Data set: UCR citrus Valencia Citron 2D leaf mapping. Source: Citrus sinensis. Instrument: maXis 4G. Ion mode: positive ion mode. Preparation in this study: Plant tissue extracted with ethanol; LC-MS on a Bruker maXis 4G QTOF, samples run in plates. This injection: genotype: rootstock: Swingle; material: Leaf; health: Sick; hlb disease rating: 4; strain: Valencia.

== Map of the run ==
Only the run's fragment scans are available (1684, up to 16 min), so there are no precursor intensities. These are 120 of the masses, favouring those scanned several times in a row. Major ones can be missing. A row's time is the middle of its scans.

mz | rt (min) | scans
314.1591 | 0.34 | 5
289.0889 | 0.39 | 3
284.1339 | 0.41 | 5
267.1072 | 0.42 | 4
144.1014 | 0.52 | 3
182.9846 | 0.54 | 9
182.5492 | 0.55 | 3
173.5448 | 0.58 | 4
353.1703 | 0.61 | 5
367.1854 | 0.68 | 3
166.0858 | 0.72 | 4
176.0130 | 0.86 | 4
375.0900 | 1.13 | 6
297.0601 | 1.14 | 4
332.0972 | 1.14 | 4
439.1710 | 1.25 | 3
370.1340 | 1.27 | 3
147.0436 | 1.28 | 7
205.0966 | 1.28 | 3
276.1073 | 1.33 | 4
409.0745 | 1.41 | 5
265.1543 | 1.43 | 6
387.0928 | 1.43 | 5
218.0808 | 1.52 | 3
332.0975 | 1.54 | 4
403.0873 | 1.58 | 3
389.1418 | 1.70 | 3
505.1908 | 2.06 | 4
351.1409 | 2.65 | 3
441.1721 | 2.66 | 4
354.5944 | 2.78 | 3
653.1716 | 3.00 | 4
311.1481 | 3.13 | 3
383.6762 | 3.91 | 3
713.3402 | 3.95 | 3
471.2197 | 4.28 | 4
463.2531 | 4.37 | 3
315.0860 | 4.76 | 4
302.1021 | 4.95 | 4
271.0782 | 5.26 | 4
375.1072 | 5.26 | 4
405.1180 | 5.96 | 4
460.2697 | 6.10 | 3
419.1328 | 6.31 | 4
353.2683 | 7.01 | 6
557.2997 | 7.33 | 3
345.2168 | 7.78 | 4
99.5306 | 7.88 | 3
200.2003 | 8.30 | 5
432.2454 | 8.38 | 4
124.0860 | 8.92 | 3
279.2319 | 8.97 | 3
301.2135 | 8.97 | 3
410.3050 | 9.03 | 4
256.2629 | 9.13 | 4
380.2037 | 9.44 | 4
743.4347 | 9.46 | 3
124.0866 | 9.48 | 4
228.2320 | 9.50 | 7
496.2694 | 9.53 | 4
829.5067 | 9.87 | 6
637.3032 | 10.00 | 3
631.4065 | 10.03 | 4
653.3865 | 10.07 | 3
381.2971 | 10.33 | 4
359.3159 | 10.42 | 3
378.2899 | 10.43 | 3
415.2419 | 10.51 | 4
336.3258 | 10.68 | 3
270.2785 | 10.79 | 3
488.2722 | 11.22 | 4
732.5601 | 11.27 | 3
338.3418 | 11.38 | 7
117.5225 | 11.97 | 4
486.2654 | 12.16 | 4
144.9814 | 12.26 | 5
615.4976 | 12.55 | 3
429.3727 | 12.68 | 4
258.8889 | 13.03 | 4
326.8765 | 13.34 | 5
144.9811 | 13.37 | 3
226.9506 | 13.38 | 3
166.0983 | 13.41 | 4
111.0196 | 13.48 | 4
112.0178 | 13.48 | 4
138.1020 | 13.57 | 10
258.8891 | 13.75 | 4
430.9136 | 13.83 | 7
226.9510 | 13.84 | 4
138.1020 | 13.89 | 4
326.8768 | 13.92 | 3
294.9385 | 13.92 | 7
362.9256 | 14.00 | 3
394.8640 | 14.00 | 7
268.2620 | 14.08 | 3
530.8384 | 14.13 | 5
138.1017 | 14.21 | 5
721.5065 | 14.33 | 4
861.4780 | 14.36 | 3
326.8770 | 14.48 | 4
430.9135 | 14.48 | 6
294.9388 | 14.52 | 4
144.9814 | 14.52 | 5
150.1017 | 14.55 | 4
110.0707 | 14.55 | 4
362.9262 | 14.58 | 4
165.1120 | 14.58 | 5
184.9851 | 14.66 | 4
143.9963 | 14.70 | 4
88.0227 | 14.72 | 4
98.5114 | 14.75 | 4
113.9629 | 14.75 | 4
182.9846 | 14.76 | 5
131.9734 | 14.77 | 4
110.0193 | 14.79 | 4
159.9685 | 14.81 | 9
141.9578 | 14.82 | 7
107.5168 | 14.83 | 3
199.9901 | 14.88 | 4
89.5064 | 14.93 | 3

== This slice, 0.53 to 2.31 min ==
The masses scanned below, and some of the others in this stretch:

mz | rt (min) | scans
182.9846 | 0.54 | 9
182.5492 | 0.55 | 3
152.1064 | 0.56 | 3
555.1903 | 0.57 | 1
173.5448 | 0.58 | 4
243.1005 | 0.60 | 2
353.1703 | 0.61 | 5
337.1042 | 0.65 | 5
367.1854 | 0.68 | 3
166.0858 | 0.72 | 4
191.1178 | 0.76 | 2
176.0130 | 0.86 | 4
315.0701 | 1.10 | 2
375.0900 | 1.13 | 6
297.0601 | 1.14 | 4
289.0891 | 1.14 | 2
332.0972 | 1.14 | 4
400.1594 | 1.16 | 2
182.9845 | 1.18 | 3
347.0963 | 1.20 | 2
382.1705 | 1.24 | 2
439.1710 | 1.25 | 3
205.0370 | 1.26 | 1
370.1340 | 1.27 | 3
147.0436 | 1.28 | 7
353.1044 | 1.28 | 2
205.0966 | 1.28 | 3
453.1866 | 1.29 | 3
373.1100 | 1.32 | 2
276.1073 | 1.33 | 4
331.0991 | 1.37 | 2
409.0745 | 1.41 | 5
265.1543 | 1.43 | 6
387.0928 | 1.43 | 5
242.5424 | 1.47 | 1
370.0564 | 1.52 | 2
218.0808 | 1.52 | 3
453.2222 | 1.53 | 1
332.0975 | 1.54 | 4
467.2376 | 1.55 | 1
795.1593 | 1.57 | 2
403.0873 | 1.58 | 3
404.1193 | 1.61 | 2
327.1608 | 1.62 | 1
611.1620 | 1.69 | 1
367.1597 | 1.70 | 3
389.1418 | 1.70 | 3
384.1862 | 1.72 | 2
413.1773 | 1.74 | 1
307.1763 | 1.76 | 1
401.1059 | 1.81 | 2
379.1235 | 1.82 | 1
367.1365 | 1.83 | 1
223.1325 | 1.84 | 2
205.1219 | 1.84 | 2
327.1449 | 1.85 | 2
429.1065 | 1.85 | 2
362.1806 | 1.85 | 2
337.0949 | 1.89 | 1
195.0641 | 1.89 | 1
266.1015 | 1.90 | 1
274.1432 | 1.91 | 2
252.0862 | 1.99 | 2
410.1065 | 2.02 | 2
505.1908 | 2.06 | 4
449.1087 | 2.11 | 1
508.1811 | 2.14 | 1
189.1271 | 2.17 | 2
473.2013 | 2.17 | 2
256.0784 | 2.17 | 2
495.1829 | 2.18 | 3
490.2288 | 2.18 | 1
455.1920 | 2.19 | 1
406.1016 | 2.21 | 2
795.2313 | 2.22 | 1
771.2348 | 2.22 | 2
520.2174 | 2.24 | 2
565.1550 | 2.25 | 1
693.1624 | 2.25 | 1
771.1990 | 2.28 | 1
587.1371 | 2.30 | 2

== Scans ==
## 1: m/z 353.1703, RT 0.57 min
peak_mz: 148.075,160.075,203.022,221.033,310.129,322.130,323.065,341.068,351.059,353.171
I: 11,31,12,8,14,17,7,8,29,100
C17H25N2O6+; most likely C17H24N2O6 as [M+H]+. No structure assigned. A better scan would help confirm this. Estimated probability 0.72.
Fragment ions: 353.171 = C17H25N2O6+ (precursor); 322.130 = C16H20NO6+ (CH5N lost); 310.129 = C15H20NO6+ (C2H5N lost); 160.075 = C10H10NO+ (C7H15NO5 lost); 148.075 = C9H10NO+
Ranked candidates for C17H24N2O6 [M+H]+: 0.14 CNCCc1c[nH]c2ccc(OC3OC(CO)C(O)C(O)C3O)cc12; 0.86 none of these

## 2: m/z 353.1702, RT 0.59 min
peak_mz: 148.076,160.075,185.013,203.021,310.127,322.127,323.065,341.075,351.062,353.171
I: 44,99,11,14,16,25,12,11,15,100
C17H25N2O6+; most likely C17H24N2O6 as [M+H]+. No structure assigned. A better scan would help confirm this. Estimated probability 0.72.
Fragment ions: 353.171 = C17H25N2O6+ (precursor); 322.127 = C16H20NO6+ (CH5N lost); 310.127 = C15H20NO6+ (C2H5N lost); 160.075 = C10H10NO+ (C7H15NO5 lost); 148.076 = C9H10NO+
Ranked candidates for C17H24N2O6 [M+H]+: 0.14 CNCCc1c[nH]c2ccc(OC3OC(CO)C(O)C(O)C3O)cc12; 0.86 none of these

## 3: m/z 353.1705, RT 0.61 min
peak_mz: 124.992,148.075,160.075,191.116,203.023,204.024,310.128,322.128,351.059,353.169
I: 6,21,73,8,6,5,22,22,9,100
[M+H]+ of C17H24N2O6; a weak lead is CNCCc1c[nH]c2ccc(OC3OC(CO)C(O)C(O)C3O)cc12 or something close to it. Estimated probability 0.61.
Fragment ions: 353.169 = C17H25N2O6+ (precursor); 322.128 = C16H20NO6+ (CH5N lost); 310.128 = C15H20NO6+ (C2H5N lost); 191.116 = C11H15N2O+ (C6H10O5 lost); 160.075 = C10H10NO+ (C7H15NO5 lost); 148.075 = C9H10NO+

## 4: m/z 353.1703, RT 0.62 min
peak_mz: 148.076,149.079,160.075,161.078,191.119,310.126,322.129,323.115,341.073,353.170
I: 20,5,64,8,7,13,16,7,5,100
[M+H]+ of C17H24N2O6; a weak lead is CNCCc1c[nH]c2ccc(OC3OC(CO)C(O)C(O)C3O)cc12 or something close to it. Estimated probability 0.60.
Fragment ions: 353.170 = C17H25N2O6+ (precursor); 322.129 = C16H20NO6+ (CH5N lost); 310.126 = C15H20NO6+ (C2H5N lost); 191.119 = C11H15N2O+ (C6H10O5 lost); 160.075 = C10H10NO+ (C7H15NO5 lost); 148.076 = C9H10NO+

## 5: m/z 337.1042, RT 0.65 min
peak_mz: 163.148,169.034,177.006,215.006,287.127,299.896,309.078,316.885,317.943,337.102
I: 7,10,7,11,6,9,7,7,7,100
Tentative composition C16H21N2O2S2+. A better scan would help confirm this.

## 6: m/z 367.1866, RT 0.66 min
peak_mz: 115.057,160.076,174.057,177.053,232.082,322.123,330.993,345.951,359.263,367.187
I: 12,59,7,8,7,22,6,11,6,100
C18H27N2O6+; most likely C18H26N2O6 as [M+H]+. No structure assigned. A better scan would help confirm this. Estimated probability 0.93.
Fragment ions: 367.187 = C18H27N2O6+ (precursor); 232.082 = C9H14NO6+ (C9H13N lost); 177.053 = C10H9O3+ (C8H18N2O3 lost); 160.076 = C10H10NO+
Ranked candidates for C18H26N2O6 [M+H]+: 0.48 CN(C)CCc1c[nH]c2ccc(OC3OC(CO)C(O)C(O)C3O)cc12; 0.17 CN(C)CCc1c[nH]c2cc(OC3OC(CO)C(O)C(O)C3O)ccc12; 0.35 none of these

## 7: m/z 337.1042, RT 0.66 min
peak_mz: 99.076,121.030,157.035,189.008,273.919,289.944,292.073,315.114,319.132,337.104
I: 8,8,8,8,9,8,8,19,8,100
Tentative composition C16H21N2O2S2+. A better scan would help confirm this.

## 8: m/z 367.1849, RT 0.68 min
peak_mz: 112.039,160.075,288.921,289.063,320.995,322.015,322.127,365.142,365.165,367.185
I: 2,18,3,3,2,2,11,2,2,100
C18H27N2O6+; most likely C18H26N2O6 as [M+H]+. No structure assigned. A better scan would help confirm this. Estimated probability 0.93.
Fragment ions: 367.185 = C18H27N2O6+ (precursor); 322.127 = C16H20NO6+ (C2H7N lost); 160.075 = C10H10NO+; 112.039 = C5H6NO2+
Ranked candidates for C18H26N2O6 [M+H]+: 0.48 CN(C)CCc1c[nH]c2ccc(OC3OC(CO)C(O)C(O)C3O)cc12; 0.17 CN(C)CCc1c[nH]c2cc(OC3OC(CO)C(O)C(O)C3O)ccc12; 0.35 none of these

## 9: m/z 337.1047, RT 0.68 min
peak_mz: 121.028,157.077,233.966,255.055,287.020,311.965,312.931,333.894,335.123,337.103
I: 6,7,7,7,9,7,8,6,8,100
Tentative composition C16H21N2O2S2+. A better scan would help confirm this.

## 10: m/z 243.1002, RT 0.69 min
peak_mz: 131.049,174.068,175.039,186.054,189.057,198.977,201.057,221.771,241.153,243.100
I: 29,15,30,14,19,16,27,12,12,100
Tentative composition C15H15O3+.

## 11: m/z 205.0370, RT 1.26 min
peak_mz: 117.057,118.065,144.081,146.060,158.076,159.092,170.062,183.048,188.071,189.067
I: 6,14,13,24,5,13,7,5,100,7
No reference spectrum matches. No confident formula.

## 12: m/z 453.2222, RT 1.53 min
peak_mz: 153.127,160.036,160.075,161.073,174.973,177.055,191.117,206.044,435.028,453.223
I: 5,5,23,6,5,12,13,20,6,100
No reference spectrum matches. Formula candidates: C22H33N2O8+ 0.12.

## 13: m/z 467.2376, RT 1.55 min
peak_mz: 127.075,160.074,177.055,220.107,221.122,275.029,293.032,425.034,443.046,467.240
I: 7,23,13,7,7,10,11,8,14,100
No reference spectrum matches. No confident formula.

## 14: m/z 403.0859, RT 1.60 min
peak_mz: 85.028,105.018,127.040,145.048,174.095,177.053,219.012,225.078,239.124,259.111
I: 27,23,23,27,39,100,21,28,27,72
Tentative composition C16H19O12+. A better scan would help confirm this.

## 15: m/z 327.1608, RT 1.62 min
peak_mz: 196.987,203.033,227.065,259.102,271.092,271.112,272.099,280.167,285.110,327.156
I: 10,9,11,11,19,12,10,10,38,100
Ion formula C20H23O4+; adduct and structure open. A better scan would help confirm this.

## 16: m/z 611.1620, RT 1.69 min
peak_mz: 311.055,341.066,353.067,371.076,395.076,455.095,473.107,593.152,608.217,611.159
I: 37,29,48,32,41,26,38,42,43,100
Ion formula C27H31O16+; adduct and structure open. Estimated probability 1.00.
Fragment ions: 611.159 = C27H31O16+ (precursor); 593.152 = C27H29O15+ (H2O lost); 473.107 = C23H21O11+ (C4H10O5 lost); 371.076 = C19H15O8+; 353.067 = C19H13O7+; 341.066 = C18H13O7+; 311.055 = C17H11O6+

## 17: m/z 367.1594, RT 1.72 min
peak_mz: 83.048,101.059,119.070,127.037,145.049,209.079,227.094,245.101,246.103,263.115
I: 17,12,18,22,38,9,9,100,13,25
C15H27O10+; most likely C15H26O10 as [M+H]+. No structure assigned. Estimated probability 0.94. Likely class: Saccharolipids.
Fragment ions: 263.115 = C11H19O7+ (C4H8O3 lost); 245.101 = C11H17O6+ (C4H10O4 lost); 145.049 = C6H9O4+; 119.070 = C5H11O3+; 101.059 = C5H9O2+; 83.048 = C5H7O+

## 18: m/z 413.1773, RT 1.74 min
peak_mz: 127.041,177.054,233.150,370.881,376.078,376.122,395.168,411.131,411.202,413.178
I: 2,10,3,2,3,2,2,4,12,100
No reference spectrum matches. No confident formula. Precursor loses H2O to 395.168.

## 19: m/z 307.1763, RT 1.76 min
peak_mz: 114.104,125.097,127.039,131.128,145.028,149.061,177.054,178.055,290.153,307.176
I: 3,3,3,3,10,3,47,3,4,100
C15H23N4O3+; most likely C15H22N4O3 as [M+H]+. No structure assigned. Estimated probability 0.97. Likely class: Cinnamic acids and derivatives.
Fragment ions: 307.176 = C15H23N4O3+ (precursor); 177.054 = C10H9O3+ (C5H14N4 lost); 149.061 = C9H9O2+ (C6H14N4O lost); 145.028 = C9H5O2+ (C6H18N4O lost); 131.128 = C5H15N4+ (C10H8O3 lost); 127.039 = C6H7O3+ (C9H16N4 lost); 125.097 = C8H13O+ (C7H10N4O2 lost)
Ranked candidates for C15H22N4O3 [M+H]+: 0.43 Feruloyl agmatine, COc1cc(C=CC(=O)NCCCCNC(=N)N)ccc1O; 0.04 COc1cc(C=CC(=O)NC(N)=NCCCCN)ccc1O; 0.53 none of these

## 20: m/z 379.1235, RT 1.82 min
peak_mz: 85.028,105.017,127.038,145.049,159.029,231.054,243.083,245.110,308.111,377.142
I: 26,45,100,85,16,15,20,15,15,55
Tentative composition C15H23O11+. Estimated probability 0.58.
Fragment ions: 159.029 = C6H7O5+; 145.049 = C6H9O4+; 127.038 = C6H7O3+; 85.028 = C4H5O2+

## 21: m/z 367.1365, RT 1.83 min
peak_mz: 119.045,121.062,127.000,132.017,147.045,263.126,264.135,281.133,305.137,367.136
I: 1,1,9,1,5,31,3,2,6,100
C16H24NaO8+; most likely C16H24O8 as [M+Na]+. No structure assigned. Estimated probability 0.94. Likely class: Carboxylic acids and derivatives.
Fragment ions: 367.136 = C16H24NaO8+ (precursor); 305.137 = C15H22NaO5+ (CH2O3 lost); 147.045 = C9H7O2+; 127.000 = C3H4NaO4+

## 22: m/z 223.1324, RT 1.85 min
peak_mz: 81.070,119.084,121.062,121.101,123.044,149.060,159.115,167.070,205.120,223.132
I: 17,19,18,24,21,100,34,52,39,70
Ion formula C13H19O3+; adduct and structure open. Estimated probability 1.00.
Fragment ions: 223.132 = C13H19O3+ (precursor); 167.070 = C9H11O3+ (C4H8 lost); 159.115 = C12H15+ (CH2O2 + H2O lost); 149.060 = C9H9O2+ (C4H10O lost); 123.044 = C7H7O2+ (C6H12O lost); 121.101 = C9H13+ (C4H6O3 lost); 119.084 = C9H11+ (C4H8O3 lost); 81.070 = C6H9+ (C7H10O3 lost)

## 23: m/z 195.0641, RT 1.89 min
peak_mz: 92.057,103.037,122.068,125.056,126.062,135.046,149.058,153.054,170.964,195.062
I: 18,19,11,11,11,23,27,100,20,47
C10H11O4+; most likely C10H10O4 as [M+H]+. No structure assigned.

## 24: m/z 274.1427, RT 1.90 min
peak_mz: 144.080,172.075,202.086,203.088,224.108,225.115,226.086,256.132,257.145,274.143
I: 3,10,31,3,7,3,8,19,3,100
C16H20NO3+; most likely C16H19NO3 as [M+H]+. No structure assigned. Estimated probability 0.89. Likely class: Quinolines and derivatives.
Fragment ions: 274.143 = C16H20NO3+ (precursor); 256.132 = C16H18NO2+ (H2O lost); 226.086 = C14H12NO2+; 224.108 = C15H14NO+; 202.086 = C12H12NO2+ (C4H8O lost); 172.075 = C11H10NO+ (C5H10O2 lost); 144.080 = C10H10N+ (C6H10O3 lost)
Ranked candidates: 0.14 COc1c(CC2OC2(C)C)c(=O)n(C)c2ccccc12 as [M+H]+; 0.11 Edulinine, COc1c(CC(O)C(C)(C)O)c(=O)n(C)c2ccccc12 as [M+H-H2O]+; 0.11 Orijanone, COc1c(CC(=O)C(C)C)c(=O)n(C)c2ccccc12 as [M+H]+; 0.06 COc1c2c(nc3c(C)cccc13)OC(C(C)(C)O)C2 as [M+H]+ (in silico); 0.58 none of these

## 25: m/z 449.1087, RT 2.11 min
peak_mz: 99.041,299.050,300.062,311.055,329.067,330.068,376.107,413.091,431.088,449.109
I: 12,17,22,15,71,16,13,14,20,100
Ion formula C21H21O11+; adduct and structure open.

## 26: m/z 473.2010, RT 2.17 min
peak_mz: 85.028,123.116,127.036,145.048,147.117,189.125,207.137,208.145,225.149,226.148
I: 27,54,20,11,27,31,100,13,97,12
C22H33O11+; most likely C22H32O11 as [M+H]+. No structure assigned. Estimated probability 0.94.
Fragment ions: 225.149 = C13H21O3+; 207.137 = C13H19O2+; 189.125 = C13H17O+; 147.117 = C11H15+; 123.116 = C9H15+; 85.028 = C4H5O2+

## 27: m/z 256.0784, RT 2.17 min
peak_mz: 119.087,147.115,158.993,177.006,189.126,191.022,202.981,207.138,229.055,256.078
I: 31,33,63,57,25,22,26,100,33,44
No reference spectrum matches. No confident formula.

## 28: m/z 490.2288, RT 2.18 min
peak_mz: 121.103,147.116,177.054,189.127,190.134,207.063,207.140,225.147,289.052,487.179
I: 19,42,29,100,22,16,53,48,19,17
Elutes with scan 26, and together they fit one molecule, C22H32O11, as [M+H]+ there and [M+NH4]+ here. So this ion is probably C22H36NO11+.
Fragment ions: 225.147 = C13H21O3+; 189.127 = C13H17O+; 177.054 = C10H9O3+; 147.116 = C11H15+

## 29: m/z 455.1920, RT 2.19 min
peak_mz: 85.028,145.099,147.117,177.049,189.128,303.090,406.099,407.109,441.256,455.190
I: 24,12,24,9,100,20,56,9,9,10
Tentative composition C22H31O10+. Estimated probability 0.60.
Fragment ions: 455.190 = C22H31O10+ (precursor); 189.128 = C13H17O+; 147.117 = C11H15+; 85.028 = C4H5O2+

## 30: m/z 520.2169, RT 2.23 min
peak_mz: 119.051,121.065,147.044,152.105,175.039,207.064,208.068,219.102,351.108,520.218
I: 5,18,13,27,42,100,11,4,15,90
Ion formula C26H34NO10+; adduct and structure open. Estimated probability 0.99.
Fragment ions: 520.218 = C26H34NO10+ (precursor); 351.108 = C17H19O8+ (C9H15NO2 lost); 219.102 = C13H15O3+; 207.064 = C11H11O4+; 175.039 = C10H7O3+; 147.044 = C9H7O2+; 121.065 = C8H9O+

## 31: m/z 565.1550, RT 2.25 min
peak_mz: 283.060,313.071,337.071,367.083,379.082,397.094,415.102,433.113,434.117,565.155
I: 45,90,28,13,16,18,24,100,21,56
Ion formula C26H29O14+; adduct and structure open. Estimated probability 1.00.
Fragment ions: 565.155 = C26H29O14+ (precursor); 433.113 = C21H21O10+ (C5H8O4 lost); 415.102 = C21H19O9+ (C5H10O5 lost); 367.083 = C20H15O7+ (C6H14O7 lost); 337.071 = C19H13O6+; 313.071 = C17H13O6+; 283.060 = C16H11O5+

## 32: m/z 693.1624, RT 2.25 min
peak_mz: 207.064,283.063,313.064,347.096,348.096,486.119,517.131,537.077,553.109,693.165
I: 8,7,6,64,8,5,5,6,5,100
Tentative composition C29H34NaO18+. Estimated probability 0.84.
Fragment ions: 693.165 = C29H34NaO18+ (precursor); 517.131 = C23H26NaO12+ (C6H8O6 lost); 283.063 = C7H16NaO10+

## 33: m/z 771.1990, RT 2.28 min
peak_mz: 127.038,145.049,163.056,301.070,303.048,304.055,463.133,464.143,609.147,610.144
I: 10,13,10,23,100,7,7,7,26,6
C33H39O21+; most likely C33H38O21 as [M+H]+. No structure assigned. Estimated probability 0.83.
Fragment ions: 463.133 = C15H27O16+; 303.048 = C15H11O7+; 301.070 = C16H13O6+; 145.049 = C6H9O4+; 127.038 = C6H7O3+

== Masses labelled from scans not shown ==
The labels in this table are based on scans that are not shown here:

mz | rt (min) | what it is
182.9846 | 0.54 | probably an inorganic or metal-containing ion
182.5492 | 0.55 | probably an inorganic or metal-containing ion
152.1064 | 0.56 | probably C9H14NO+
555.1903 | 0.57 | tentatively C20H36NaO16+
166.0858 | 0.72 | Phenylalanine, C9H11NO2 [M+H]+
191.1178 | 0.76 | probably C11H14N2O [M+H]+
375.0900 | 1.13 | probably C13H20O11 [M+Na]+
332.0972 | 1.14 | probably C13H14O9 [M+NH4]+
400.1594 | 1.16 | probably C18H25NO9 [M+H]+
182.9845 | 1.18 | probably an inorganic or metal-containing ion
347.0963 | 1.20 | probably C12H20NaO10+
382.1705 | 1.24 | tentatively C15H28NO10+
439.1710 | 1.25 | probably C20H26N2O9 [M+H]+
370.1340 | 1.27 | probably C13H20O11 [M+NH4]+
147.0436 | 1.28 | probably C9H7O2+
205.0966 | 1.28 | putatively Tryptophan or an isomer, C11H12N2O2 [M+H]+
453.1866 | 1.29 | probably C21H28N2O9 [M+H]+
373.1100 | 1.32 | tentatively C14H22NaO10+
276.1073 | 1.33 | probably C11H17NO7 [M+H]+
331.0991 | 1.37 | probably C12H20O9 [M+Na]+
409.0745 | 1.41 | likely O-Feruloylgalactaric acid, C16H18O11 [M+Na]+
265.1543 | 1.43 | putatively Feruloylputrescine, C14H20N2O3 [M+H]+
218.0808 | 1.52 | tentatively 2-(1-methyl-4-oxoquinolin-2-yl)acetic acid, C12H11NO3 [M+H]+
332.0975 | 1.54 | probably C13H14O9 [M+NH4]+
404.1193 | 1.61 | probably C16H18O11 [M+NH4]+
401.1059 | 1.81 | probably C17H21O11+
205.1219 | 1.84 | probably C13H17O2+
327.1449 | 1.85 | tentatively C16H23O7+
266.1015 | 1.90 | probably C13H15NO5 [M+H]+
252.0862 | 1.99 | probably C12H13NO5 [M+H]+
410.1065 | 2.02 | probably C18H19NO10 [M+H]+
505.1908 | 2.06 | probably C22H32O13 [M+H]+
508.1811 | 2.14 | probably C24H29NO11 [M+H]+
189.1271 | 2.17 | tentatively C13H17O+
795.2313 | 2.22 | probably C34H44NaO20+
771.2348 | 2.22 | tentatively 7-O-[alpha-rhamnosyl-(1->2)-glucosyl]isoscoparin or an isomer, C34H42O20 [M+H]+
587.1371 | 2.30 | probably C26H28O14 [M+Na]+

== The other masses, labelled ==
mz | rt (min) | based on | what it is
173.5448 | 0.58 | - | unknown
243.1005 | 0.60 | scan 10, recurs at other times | tentatively C15H15O3+ (perhaps background, or a peak's tail)
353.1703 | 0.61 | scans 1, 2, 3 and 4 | tentatively CNCCc1c[nH]c2ccc(OC3OC(CO)C(O)C(O)C3O)cc12 or an isomer, C17H24N2O6 [M+H]+
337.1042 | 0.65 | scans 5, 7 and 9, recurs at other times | tentatively C16H21N2O2S2+ (perhaps background, or a peak's tail)
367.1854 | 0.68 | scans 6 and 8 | probably C18H26N2O6 [M+H]+
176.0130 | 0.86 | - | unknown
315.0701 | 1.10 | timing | probably [M+H]+ of the molecule that gives 332.0972 (C13H14O9)
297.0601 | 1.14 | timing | probably [M+H-H2O]+ of the molecule that gives 332.0972 (C13H14O9)
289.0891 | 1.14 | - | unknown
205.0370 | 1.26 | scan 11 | unknown
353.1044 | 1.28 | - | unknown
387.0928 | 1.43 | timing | probably [M+H]+ of the molecule that gives 409.0745 (likely O-Feruloylgalactaric acid)
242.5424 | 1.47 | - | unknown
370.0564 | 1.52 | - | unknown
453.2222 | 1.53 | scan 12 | unknown
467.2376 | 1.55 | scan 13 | unknown
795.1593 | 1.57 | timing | probably [2M+Na]+ of the molecule that gives 404.1193 (C16H18O11)
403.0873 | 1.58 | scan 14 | tentatively C16H19O12+
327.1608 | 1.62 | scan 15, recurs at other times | probably C20H23O4+ (perhaps background, or a peak's tail)
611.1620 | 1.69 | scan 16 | C27H31O16+
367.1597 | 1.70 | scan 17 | probably C15H26O10 [M+H]+
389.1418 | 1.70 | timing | probably [M+Na]+ of the molecule that gives 367.1597 (C15H26O10)
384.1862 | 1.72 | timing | probably [M+NH4]+ of the molecule that gives 367.1597 (C15H26O10)
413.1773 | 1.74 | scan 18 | unknown
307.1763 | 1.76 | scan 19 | probably C15H22N4O3 [M+H]+
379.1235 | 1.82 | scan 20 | tentatively C15H23O11+
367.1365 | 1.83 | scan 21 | probably C16H24O8 [M+Na]+
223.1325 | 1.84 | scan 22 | C13H19O3+
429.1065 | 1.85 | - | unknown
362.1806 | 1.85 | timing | probably [M+NH4]+ of the molecule that gives 367.1365 (C16H24O8)
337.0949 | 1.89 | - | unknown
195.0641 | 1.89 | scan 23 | probably C10H10O4 [M+H]+
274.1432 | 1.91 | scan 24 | probably C16H19NO3 [M+H]+
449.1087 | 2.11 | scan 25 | probably C21H21O11+
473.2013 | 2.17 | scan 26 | probably C22H32O11 [M+H]+
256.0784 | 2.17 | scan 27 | unknown
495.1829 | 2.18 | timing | probably [M+Na]+ of the molecule that gives 473.2013 (C22H32O11)
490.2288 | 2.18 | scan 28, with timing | probably [M+NH4]+ of the molecule that gives 473.2013 (C22H32O11)
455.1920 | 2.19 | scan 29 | tentatively C22H31O10+
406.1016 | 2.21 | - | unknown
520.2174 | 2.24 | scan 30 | C26H34NO10+
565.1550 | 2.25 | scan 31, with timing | probably [M+H]+ of the molecule that gives 587.1371 (C26H28O14)
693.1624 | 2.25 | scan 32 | tentatively C29H34NaO18+
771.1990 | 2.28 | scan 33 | probably C33H38O21 [M+H]+

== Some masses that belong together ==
- At 1.14 min, 3 masses probably come from one molecule, C13H14O9: 332.0972 [M+NH4]+, 315.0701 [M+H]+ and 297.0601 [M+H-H2O]+.
- At 1.41 min, 2 masses probably come from one molecule, likely O-Feruloylgalactaric acid (C16H18O11): 409.0745 [M+Na]+ and 387.0928 [M+H]+.
- At 1.61 min, 2 masses probably come from one molecule, C16H18O11: 404.1193 [M+NH4]+ and 795.1593 [2M+Na]+.
- At 1.70 min, 3 masses probably come from one molecule, C15H26O10: 367.1597 [M+H]+, 389.1418 [M+Na]+ and 384.1862 [M+NH4]+.
- At 1.83 min, 2 masses probably come from one molecule, C16H24O8: 367.1365 [M+Na]+ and 362.1806 [M+NH4]+.
- At 2.17 min, 3 masses probably come from one molecule, C22H32O11: 473.2013 [M+H]+, 495.1829 [M+Na]+ and 490.2288 [M+NH4]+.
- At 2.30 min, 2 masses probably come from one molecule, C26H28O14: 587.1371 [M+Na]+ and 565.1550 [M+H]+.